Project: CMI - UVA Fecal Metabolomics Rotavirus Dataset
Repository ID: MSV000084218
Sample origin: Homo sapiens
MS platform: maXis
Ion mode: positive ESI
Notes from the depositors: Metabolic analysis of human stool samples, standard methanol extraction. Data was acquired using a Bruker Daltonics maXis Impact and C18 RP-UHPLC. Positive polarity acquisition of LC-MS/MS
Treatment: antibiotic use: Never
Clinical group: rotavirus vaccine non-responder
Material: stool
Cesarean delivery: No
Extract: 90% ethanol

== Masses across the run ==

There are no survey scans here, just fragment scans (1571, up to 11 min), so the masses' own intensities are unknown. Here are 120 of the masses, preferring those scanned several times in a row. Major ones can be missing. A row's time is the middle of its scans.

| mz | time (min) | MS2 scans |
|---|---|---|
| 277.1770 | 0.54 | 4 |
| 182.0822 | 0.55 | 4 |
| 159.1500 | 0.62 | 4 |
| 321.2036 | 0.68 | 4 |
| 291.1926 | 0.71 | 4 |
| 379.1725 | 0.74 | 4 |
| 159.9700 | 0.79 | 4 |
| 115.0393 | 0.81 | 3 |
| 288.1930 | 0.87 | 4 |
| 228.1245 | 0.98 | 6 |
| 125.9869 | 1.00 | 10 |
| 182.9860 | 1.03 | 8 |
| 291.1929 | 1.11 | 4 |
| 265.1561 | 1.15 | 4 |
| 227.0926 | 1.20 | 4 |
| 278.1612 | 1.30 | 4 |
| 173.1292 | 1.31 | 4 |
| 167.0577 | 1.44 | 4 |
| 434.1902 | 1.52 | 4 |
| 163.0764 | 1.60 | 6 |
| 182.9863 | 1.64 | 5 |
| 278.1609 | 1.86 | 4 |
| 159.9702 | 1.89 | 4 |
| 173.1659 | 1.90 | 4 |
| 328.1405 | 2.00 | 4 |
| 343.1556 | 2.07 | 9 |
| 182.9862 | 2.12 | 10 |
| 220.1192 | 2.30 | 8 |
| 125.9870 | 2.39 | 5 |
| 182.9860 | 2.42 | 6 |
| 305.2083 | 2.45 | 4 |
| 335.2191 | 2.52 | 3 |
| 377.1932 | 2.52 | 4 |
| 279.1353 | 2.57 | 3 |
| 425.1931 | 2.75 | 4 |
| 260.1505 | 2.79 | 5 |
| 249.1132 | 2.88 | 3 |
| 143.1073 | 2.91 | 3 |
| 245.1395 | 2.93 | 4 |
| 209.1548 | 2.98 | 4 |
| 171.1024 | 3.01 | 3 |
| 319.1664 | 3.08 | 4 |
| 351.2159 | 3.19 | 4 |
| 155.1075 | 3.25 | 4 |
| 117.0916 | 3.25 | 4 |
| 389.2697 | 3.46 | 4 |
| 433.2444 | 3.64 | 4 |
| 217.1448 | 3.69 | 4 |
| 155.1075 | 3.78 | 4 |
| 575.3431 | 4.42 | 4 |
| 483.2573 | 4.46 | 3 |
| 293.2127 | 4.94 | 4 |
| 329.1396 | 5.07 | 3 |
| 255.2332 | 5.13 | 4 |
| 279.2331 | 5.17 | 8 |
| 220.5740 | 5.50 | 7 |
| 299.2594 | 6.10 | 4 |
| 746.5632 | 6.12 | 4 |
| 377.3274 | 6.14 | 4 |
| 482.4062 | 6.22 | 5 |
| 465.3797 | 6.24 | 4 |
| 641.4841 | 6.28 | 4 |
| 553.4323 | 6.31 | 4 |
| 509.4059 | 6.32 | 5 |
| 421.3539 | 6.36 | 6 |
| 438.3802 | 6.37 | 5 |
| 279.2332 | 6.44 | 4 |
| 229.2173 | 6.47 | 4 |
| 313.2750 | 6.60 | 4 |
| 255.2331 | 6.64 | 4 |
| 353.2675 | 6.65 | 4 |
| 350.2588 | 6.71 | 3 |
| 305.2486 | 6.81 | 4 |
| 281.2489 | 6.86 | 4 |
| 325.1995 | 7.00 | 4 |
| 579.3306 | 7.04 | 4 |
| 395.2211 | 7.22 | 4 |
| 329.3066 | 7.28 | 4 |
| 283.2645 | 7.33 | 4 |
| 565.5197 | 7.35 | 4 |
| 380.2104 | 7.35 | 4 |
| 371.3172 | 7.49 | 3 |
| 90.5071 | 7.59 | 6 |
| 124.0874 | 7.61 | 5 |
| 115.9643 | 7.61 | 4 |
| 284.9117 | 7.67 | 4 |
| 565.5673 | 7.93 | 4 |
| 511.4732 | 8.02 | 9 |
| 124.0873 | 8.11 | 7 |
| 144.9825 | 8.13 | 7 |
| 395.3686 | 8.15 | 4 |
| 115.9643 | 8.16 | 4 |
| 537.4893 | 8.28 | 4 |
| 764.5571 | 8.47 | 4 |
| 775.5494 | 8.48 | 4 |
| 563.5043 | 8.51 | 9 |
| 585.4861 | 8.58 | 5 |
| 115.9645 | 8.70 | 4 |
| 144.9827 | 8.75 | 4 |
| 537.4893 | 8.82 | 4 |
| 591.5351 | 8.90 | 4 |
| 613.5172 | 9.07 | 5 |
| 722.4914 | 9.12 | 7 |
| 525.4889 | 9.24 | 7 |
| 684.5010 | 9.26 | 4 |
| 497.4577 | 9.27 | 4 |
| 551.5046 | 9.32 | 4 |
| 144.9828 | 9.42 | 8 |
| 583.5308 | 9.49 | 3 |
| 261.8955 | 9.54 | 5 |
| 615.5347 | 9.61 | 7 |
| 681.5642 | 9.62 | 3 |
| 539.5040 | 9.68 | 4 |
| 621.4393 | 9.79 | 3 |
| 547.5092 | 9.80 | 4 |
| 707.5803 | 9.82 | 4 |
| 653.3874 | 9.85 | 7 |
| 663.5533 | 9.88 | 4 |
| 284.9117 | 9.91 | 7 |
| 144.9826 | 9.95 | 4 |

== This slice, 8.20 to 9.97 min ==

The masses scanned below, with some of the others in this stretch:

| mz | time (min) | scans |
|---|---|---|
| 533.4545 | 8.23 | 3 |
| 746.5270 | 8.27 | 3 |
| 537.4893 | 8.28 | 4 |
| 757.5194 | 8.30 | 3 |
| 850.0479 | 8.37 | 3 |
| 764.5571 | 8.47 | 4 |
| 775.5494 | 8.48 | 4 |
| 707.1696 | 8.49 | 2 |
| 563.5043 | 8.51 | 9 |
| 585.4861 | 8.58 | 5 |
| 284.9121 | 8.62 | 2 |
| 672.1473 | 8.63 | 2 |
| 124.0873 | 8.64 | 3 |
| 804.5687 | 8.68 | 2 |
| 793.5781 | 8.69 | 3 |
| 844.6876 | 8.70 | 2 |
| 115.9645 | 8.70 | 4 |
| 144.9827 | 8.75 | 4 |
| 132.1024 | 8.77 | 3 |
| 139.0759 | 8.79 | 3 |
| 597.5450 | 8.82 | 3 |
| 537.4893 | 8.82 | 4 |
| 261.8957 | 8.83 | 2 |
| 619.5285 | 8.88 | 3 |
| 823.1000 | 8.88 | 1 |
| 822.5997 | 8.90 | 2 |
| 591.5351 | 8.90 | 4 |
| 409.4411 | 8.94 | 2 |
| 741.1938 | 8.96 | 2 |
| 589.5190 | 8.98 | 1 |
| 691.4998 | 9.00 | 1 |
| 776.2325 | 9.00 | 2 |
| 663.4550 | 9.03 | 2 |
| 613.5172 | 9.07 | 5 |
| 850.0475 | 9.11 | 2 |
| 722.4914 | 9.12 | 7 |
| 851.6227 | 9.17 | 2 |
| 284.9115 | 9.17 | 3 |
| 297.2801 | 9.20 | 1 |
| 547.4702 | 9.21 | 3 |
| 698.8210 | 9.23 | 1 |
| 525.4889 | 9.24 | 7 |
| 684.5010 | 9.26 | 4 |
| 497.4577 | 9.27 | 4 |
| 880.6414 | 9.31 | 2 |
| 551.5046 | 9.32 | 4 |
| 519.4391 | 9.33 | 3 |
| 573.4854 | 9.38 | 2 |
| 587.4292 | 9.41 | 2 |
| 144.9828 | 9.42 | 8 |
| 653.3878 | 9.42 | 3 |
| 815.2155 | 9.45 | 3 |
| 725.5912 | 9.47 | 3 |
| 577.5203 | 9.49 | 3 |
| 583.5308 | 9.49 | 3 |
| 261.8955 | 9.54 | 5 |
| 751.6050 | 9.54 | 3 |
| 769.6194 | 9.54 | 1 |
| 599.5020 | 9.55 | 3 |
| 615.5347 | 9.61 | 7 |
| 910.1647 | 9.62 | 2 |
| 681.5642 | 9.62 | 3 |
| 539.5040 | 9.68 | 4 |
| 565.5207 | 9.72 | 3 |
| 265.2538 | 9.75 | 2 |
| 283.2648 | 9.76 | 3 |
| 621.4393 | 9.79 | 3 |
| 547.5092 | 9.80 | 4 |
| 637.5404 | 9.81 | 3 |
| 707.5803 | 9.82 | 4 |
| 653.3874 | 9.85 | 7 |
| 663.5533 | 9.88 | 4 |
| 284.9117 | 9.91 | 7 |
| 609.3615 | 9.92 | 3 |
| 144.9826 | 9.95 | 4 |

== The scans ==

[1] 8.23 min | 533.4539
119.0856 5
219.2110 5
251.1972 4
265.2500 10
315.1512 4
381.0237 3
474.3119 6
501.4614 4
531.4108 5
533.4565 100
Composition C32H62NaO4+; not identified further. This ion alone may not settle the call.

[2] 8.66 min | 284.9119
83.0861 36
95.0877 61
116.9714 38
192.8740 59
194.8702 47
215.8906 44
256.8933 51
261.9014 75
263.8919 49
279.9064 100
Likely inorganic or metal-containing ion.

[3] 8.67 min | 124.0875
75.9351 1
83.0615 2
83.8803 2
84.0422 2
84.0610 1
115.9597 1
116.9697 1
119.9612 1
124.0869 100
Best ion formula, uncertain: C6H10N3+.

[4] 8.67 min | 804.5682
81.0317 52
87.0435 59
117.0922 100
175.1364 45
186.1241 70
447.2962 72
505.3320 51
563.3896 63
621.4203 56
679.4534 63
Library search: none. Formula: undetermined. Fragments with one fitting formula: 117.0922 C6H13O2+.

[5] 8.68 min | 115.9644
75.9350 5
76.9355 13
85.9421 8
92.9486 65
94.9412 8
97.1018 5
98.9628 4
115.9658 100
Likely inorganic or metal-containing ion.

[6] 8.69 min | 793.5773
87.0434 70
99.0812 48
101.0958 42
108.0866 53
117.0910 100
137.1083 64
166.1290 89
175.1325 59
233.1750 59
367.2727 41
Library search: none. Formula: undetermined. Fragments with one fitting formula: 137.1083 C8H13N2+, 99.0812 C6H11O+.

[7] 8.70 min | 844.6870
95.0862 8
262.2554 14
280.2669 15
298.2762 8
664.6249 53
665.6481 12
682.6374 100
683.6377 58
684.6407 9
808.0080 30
Ion C48H94NO10+, likely [M+H]+ of C48H93NO10; structure open.
Assigned peaks: 95.0862 C7H11+; 262.2554 C18H32N+; 298.2762 C18H36NO2+; 664.6249 C42H82NO4+; 665.6481 C43H85O4+; 682.6374 C42H84NO5+; 683.6377 C46H83O3+

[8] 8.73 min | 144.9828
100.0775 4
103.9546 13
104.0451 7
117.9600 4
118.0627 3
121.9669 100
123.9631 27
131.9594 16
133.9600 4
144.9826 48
Likely inorganic or metal-containing ion.

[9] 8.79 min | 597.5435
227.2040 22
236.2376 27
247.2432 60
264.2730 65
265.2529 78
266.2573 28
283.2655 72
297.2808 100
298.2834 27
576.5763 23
Best ion formula, uncertain: C37H73O5+. Some main peaks are unassigned, so the spectrum may be mixed.

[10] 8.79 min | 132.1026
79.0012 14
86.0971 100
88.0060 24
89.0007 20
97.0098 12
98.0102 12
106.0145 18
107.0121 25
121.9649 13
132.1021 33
Ion C6H14NO2+, likely [M+H]+ of C6H13NO2; structure open. Some main peaks are unassigned, so the spectrum may be mixed.

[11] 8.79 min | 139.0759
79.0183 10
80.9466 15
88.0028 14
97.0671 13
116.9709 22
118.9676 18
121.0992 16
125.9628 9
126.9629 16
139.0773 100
Ion C8H11O2+, likely [M+H]+ of C8H10O2; structure open.

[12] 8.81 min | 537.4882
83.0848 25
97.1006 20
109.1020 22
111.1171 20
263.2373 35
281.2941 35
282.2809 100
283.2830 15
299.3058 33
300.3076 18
Best ion formula, uncertain: C34H65O4+. A better scan would help confirm this. Some main peaks are unassigned, so the spectrum may be mixed.

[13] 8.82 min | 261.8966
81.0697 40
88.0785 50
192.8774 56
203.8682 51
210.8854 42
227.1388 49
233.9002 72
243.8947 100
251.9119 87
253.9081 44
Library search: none. Formula: undetermined.

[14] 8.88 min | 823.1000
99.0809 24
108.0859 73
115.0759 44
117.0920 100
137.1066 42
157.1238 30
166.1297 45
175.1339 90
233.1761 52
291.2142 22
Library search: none. Formula: undetermined. Fragments with one fitting formula: 157.1238 C9H17O2+, 117.0920 C6H13O2+.

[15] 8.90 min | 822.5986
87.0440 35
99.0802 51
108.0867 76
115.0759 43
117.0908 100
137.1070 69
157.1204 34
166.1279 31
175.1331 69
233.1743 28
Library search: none. Formula: undetermined. Fragments with one fitting formula: 87.0440 C4H7O2+.

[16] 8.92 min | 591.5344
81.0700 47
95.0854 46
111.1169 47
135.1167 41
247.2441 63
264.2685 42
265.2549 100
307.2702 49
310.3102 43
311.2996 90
Best ion formula, uncertain: C38H71O4+. A better scan would help confirm this.

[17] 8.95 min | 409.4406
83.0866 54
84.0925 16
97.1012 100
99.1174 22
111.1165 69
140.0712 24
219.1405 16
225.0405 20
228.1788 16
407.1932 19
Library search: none. Formula: undetermined. Fragments with one fitting formula: 99.1174 C7H15+, 97.1012 C7H13+, 83.0866 C6H11+.

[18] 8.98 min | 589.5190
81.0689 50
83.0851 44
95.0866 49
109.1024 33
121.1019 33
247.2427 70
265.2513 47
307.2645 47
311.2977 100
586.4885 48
Ion C36H70NaO4+, likely [M+Na]+ of C36H70O4; structure open.
Assigned peaks: 83.0851 C6H11+; 95.0866 C7H11+; 109.1024 C8H13+; 121.1019 C9H13+; 247.2427 C18H31+; 265.2513 C16H34NaO+; 307.2645 C20H35O2+; 311.2977 C20H39O2+

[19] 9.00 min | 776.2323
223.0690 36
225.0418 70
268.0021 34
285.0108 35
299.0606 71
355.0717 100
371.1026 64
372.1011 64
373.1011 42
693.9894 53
Likely siloxane background ion.

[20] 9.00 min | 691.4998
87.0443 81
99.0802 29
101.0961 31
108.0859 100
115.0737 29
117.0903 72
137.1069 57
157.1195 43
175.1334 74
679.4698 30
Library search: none. Formula: undetermined. Fragments with one fitting formula: 87.0443 C4H7O2+.

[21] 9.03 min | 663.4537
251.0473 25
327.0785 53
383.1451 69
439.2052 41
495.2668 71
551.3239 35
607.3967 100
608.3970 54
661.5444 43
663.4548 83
Tentatively Tris(2,4-di-tert-butylphenyl)phosphate, CC(C)(C)c1ccc(OP(=O)(Oc2ccc(C(C)(C)C)cc2C(C)(C)C)Oc2ccc(C(C)(C)C)cc2C(C)(C)C)c(C(C)(C)C)c1 or a related isomer (C42H63O4P, [M+H]+).

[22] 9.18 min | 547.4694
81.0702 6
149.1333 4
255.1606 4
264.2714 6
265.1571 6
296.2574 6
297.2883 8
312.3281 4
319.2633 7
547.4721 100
Best ion formula, uncertain: C33H64NaO4+. This ion alone may not settle the call.

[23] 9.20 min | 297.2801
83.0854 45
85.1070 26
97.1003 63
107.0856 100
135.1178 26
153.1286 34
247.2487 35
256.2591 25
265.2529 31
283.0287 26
Composition C19H37O2+; not identified further. Possibly formed in the source. Some main peaks are unassigned, so the spectrum may be mixed.

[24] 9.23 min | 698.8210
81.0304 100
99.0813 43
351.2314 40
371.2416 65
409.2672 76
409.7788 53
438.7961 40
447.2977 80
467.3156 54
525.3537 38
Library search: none. Formula: undetermined. Fragments with one fitting formula: 99.0813 C6H11O+.

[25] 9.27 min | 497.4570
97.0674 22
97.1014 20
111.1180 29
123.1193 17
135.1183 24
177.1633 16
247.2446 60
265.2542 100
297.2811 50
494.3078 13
Composition C31H61O4+; not identified further. Likely class: Fatty Acyls.
Assigned peaks: 97.1014 C7H13+; 111.1180 C8H15+; 135.1183 C10H15+; 247.2446 C18H31+; 265.2542 C18H33O+; 297.2811 C19H37O2+

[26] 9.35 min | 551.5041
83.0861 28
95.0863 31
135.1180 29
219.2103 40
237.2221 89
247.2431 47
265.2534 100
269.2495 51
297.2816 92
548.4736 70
Composition C35H67O4+; not identified further. Likely class: Fatty Acyls.
Assigned peaks: 83.0861 C6H11+; 95.0863 C7H11+; 135.1180 C10H15+; 237.2221 C16H29O+; 247.2431 C18H31+; 265.2534 C18H33O+; 269.2495 C17H33O2+; 297.2816 C19H37O2+

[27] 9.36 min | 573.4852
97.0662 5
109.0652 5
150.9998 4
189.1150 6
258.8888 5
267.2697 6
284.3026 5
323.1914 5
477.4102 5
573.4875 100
Best ion formula, uncertain: C35H66NaO4+. This ion alone may not settle the call.

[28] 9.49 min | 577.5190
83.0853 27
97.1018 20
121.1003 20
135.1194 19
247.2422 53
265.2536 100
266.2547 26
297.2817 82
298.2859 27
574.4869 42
Composition C37H69O4+; not identified further. Likely class: Fatty Acyls.
Assigned peaks: 83.0853 C6H11+; 97.1018 C7H13+; 247.2422 C18H31+; 265.2536 C18H33O+; 297.2817 C19H37O2+

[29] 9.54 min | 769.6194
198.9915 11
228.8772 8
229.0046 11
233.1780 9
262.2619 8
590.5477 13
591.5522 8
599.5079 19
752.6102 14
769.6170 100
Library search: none. Formula: undetermined.

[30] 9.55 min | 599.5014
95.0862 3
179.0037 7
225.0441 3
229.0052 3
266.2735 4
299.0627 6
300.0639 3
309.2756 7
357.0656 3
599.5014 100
Best ion formula, uncertain: C37H68NaO4+. This ion alone may not settle the call.

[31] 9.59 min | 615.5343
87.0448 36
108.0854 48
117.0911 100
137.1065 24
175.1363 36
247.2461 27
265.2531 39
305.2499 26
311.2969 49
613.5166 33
Best ion formula, uncertain: C38H72NaO4+. This ion alone may not settle the call.

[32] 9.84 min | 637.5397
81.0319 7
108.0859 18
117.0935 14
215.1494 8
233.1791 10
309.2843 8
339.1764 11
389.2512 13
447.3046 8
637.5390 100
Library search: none. Formula: undetermined.

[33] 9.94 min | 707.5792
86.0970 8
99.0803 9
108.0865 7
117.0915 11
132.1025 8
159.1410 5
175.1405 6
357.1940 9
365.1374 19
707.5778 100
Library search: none. Formula: undetermined. Fragments with one fitting formula: 86.0970 C5H12N+. Commonly read as 86.0970 (leucine or isoleucine immonium), though other structures fit.

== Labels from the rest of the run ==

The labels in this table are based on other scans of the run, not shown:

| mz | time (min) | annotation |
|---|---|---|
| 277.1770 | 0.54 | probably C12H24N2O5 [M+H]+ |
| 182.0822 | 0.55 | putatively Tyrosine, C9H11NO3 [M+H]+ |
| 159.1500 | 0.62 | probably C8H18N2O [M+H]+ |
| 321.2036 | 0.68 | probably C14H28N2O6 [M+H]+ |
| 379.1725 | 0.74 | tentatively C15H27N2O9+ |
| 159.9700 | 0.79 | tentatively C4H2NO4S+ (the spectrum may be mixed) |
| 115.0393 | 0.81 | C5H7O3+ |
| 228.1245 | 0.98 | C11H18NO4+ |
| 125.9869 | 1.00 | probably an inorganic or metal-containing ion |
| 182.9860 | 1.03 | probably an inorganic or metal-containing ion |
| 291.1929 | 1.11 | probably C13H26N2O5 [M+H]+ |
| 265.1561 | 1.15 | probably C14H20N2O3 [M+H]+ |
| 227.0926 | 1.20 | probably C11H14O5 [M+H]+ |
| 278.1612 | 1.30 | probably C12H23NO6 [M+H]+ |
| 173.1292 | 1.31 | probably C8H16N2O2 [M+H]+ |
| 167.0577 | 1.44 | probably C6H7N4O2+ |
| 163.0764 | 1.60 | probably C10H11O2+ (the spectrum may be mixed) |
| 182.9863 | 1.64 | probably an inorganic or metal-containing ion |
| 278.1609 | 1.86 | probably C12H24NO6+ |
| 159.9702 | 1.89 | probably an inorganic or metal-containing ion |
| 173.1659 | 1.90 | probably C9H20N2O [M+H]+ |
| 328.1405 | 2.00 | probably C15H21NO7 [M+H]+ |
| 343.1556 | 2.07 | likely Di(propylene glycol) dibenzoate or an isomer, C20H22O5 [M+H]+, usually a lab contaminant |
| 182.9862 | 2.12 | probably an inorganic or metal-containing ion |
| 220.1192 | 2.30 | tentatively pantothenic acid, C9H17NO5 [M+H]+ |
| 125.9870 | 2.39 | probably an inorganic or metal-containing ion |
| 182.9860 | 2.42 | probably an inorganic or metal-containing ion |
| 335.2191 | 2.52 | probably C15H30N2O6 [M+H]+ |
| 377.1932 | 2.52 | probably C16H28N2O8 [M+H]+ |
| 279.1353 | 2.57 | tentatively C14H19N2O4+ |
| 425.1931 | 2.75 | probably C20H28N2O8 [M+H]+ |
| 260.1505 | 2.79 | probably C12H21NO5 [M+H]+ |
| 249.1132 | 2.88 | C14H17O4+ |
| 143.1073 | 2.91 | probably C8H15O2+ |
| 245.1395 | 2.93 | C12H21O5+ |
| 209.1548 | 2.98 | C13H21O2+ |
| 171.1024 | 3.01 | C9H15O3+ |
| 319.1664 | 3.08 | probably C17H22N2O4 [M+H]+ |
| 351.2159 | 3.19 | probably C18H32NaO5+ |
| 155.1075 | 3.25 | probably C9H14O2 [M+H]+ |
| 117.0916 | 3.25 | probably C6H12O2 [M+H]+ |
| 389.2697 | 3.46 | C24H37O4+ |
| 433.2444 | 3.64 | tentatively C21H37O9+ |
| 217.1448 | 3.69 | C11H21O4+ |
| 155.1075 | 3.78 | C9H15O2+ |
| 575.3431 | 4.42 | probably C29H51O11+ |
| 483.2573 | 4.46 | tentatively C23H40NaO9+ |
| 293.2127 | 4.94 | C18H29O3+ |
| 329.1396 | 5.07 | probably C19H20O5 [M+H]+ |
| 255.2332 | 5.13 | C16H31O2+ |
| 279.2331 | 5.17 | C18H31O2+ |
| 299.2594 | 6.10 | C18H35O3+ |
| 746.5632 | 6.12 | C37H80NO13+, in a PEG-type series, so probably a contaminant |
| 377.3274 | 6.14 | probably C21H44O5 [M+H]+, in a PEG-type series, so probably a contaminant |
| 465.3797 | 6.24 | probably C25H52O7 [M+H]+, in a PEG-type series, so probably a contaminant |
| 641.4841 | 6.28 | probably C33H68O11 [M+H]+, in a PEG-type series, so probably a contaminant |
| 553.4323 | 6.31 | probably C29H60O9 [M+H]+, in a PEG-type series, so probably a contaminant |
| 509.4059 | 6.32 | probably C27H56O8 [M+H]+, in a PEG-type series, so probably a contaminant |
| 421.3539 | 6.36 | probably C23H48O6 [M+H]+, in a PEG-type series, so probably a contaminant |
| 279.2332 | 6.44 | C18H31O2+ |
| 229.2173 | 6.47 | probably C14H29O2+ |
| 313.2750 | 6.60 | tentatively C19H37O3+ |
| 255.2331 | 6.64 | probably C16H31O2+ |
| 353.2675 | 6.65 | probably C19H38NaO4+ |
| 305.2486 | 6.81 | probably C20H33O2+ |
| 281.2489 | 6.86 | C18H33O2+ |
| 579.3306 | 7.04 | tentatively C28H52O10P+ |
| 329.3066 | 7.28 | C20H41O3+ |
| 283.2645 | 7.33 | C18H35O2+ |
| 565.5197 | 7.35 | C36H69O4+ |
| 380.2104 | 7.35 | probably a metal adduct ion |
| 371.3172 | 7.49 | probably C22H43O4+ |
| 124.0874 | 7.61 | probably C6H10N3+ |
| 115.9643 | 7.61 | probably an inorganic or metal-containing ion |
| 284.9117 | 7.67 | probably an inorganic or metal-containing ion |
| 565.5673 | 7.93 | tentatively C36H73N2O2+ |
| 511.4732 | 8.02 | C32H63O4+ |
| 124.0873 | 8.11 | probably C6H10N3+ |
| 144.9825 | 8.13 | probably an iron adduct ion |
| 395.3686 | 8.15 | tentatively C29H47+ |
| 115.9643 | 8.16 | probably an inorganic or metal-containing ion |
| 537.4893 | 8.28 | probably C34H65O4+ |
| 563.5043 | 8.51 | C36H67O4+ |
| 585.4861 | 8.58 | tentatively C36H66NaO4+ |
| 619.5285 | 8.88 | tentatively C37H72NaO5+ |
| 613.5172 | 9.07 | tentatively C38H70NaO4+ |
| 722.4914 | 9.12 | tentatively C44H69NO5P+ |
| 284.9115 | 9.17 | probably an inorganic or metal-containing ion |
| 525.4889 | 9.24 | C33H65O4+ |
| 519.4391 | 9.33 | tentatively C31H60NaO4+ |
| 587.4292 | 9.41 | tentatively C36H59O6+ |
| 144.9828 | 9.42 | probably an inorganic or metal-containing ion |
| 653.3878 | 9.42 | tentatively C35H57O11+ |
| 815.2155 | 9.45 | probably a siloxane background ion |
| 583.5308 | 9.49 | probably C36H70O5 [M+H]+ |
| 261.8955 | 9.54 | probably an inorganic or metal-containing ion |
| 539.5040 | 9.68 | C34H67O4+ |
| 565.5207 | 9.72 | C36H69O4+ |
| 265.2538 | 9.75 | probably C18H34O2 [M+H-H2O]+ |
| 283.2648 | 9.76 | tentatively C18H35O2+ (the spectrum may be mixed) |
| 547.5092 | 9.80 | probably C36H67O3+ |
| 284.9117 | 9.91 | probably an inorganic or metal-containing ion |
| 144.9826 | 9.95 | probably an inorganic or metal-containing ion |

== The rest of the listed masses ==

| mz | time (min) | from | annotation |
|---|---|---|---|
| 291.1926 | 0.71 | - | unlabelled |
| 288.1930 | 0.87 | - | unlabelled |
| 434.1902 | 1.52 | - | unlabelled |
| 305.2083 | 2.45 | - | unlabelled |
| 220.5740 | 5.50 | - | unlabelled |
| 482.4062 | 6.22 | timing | probably [M+NH4]+ of the molecule that gives 465.3797 (C25H52O7), in a PEG-type series, so probably a contaminant |
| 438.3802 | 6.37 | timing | probably [M+NH4]+ of the molecule that gives 421.3539 (C23H48O6), in a PEG-type series, so probably a contaminant |
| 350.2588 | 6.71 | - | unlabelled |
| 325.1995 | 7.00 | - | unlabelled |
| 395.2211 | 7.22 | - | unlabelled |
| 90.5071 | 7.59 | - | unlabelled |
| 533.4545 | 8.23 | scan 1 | probably C32H62NaO4+ |
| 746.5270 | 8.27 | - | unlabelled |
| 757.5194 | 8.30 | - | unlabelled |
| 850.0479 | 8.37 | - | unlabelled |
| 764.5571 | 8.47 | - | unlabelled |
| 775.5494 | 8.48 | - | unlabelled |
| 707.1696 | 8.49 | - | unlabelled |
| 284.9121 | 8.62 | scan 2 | probably an inorganic or metal-containing ion |
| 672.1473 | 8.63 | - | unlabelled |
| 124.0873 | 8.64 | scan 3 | tentatively C6H10N3+ |
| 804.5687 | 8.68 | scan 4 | unlabelled |
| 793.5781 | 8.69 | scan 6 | unlabelled |
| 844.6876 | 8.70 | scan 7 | probably C48H93NO10 [M+H]+ |
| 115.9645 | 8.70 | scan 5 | probably an inorganic or metal-containing ion |
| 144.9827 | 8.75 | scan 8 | probably an inorganic or metal-containing ion |
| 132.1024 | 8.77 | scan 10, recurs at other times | probably C6H13NO2 [M+H]+ (the spectrum may be mixed) (perhaps background, or a peak's tail) |
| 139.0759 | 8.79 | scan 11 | probably C8H10O2 [M+H]+ |
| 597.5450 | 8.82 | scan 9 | tentatively C37H73O5+ (the spectrum may be mixed) |
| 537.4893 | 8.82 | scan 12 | tentatively C34H65O4+ (the spectrum may be mixed) |
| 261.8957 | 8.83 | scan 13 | unlabelled |
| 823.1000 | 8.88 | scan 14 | unlabelled |
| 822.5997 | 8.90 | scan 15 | unlabelled |
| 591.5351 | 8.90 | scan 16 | tentatively C38H71O4+ |
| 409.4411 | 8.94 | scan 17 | unlabelled |
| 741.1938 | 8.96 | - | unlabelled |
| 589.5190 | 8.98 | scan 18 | probably C36H70O4 [M+Na]+ |
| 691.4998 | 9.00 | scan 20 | unlabelled |
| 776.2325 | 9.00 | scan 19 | probably a siloxane background ion |
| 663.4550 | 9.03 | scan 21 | tentatively Tris(2,4-di-tert-butylphenyl)phosphate or an isomer, C42H63O4P [M+H]+, usually a lab contaminant |
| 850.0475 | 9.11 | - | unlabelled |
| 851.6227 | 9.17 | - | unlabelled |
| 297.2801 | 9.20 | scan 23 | probably C19H37O2+ (the spectrum may be mixed) |
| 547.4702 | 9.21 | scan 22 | tentatively C33H64NaO4+ |
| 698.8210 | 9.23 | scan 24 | unlabelled |
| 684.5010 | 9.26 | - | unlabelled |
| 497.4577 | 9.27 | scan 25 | C31H61O4+ |
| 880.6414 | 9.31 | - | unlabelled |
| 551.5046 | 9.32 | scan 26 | C35H67O4+ |
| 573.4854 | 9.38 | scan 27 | tentatively C35H66NaO4+ |
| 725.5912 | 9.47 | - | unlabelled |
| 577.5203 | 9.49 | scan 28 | C37H69O4+ |
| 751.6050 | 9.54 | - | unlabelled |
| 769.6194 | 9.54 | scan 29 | unlabelled |
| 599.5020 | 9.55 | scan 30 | tentatively C37H68NaO4+ |
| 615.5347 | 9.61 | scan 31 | tentatively C38H72NaO4+ |
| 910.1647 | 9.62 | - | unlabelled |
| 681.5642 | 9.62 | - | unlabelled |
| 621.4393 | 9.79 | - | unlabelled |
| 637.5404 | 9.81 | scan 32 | unlabelled |
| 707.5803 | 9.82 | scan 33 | unlabelled |
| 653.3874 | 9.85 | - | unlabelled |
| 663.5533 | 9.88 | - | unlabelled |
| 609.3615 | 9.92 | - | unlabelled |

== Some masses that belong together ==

- At 6.24 min, 2 masses probably come from one molecule, C25H52O7, in a PEG-type series, so probably a contaminant: 465.3797 [M+H]+ and 482.4062 [M+NH4]+.
- At 6.36 min, 2 masses probably come from one molecule, C23H48O6, in a PEG-type series, so probably a contaminant: 421.3539 [M+H]+ and 438.3802 [M+NH4]+.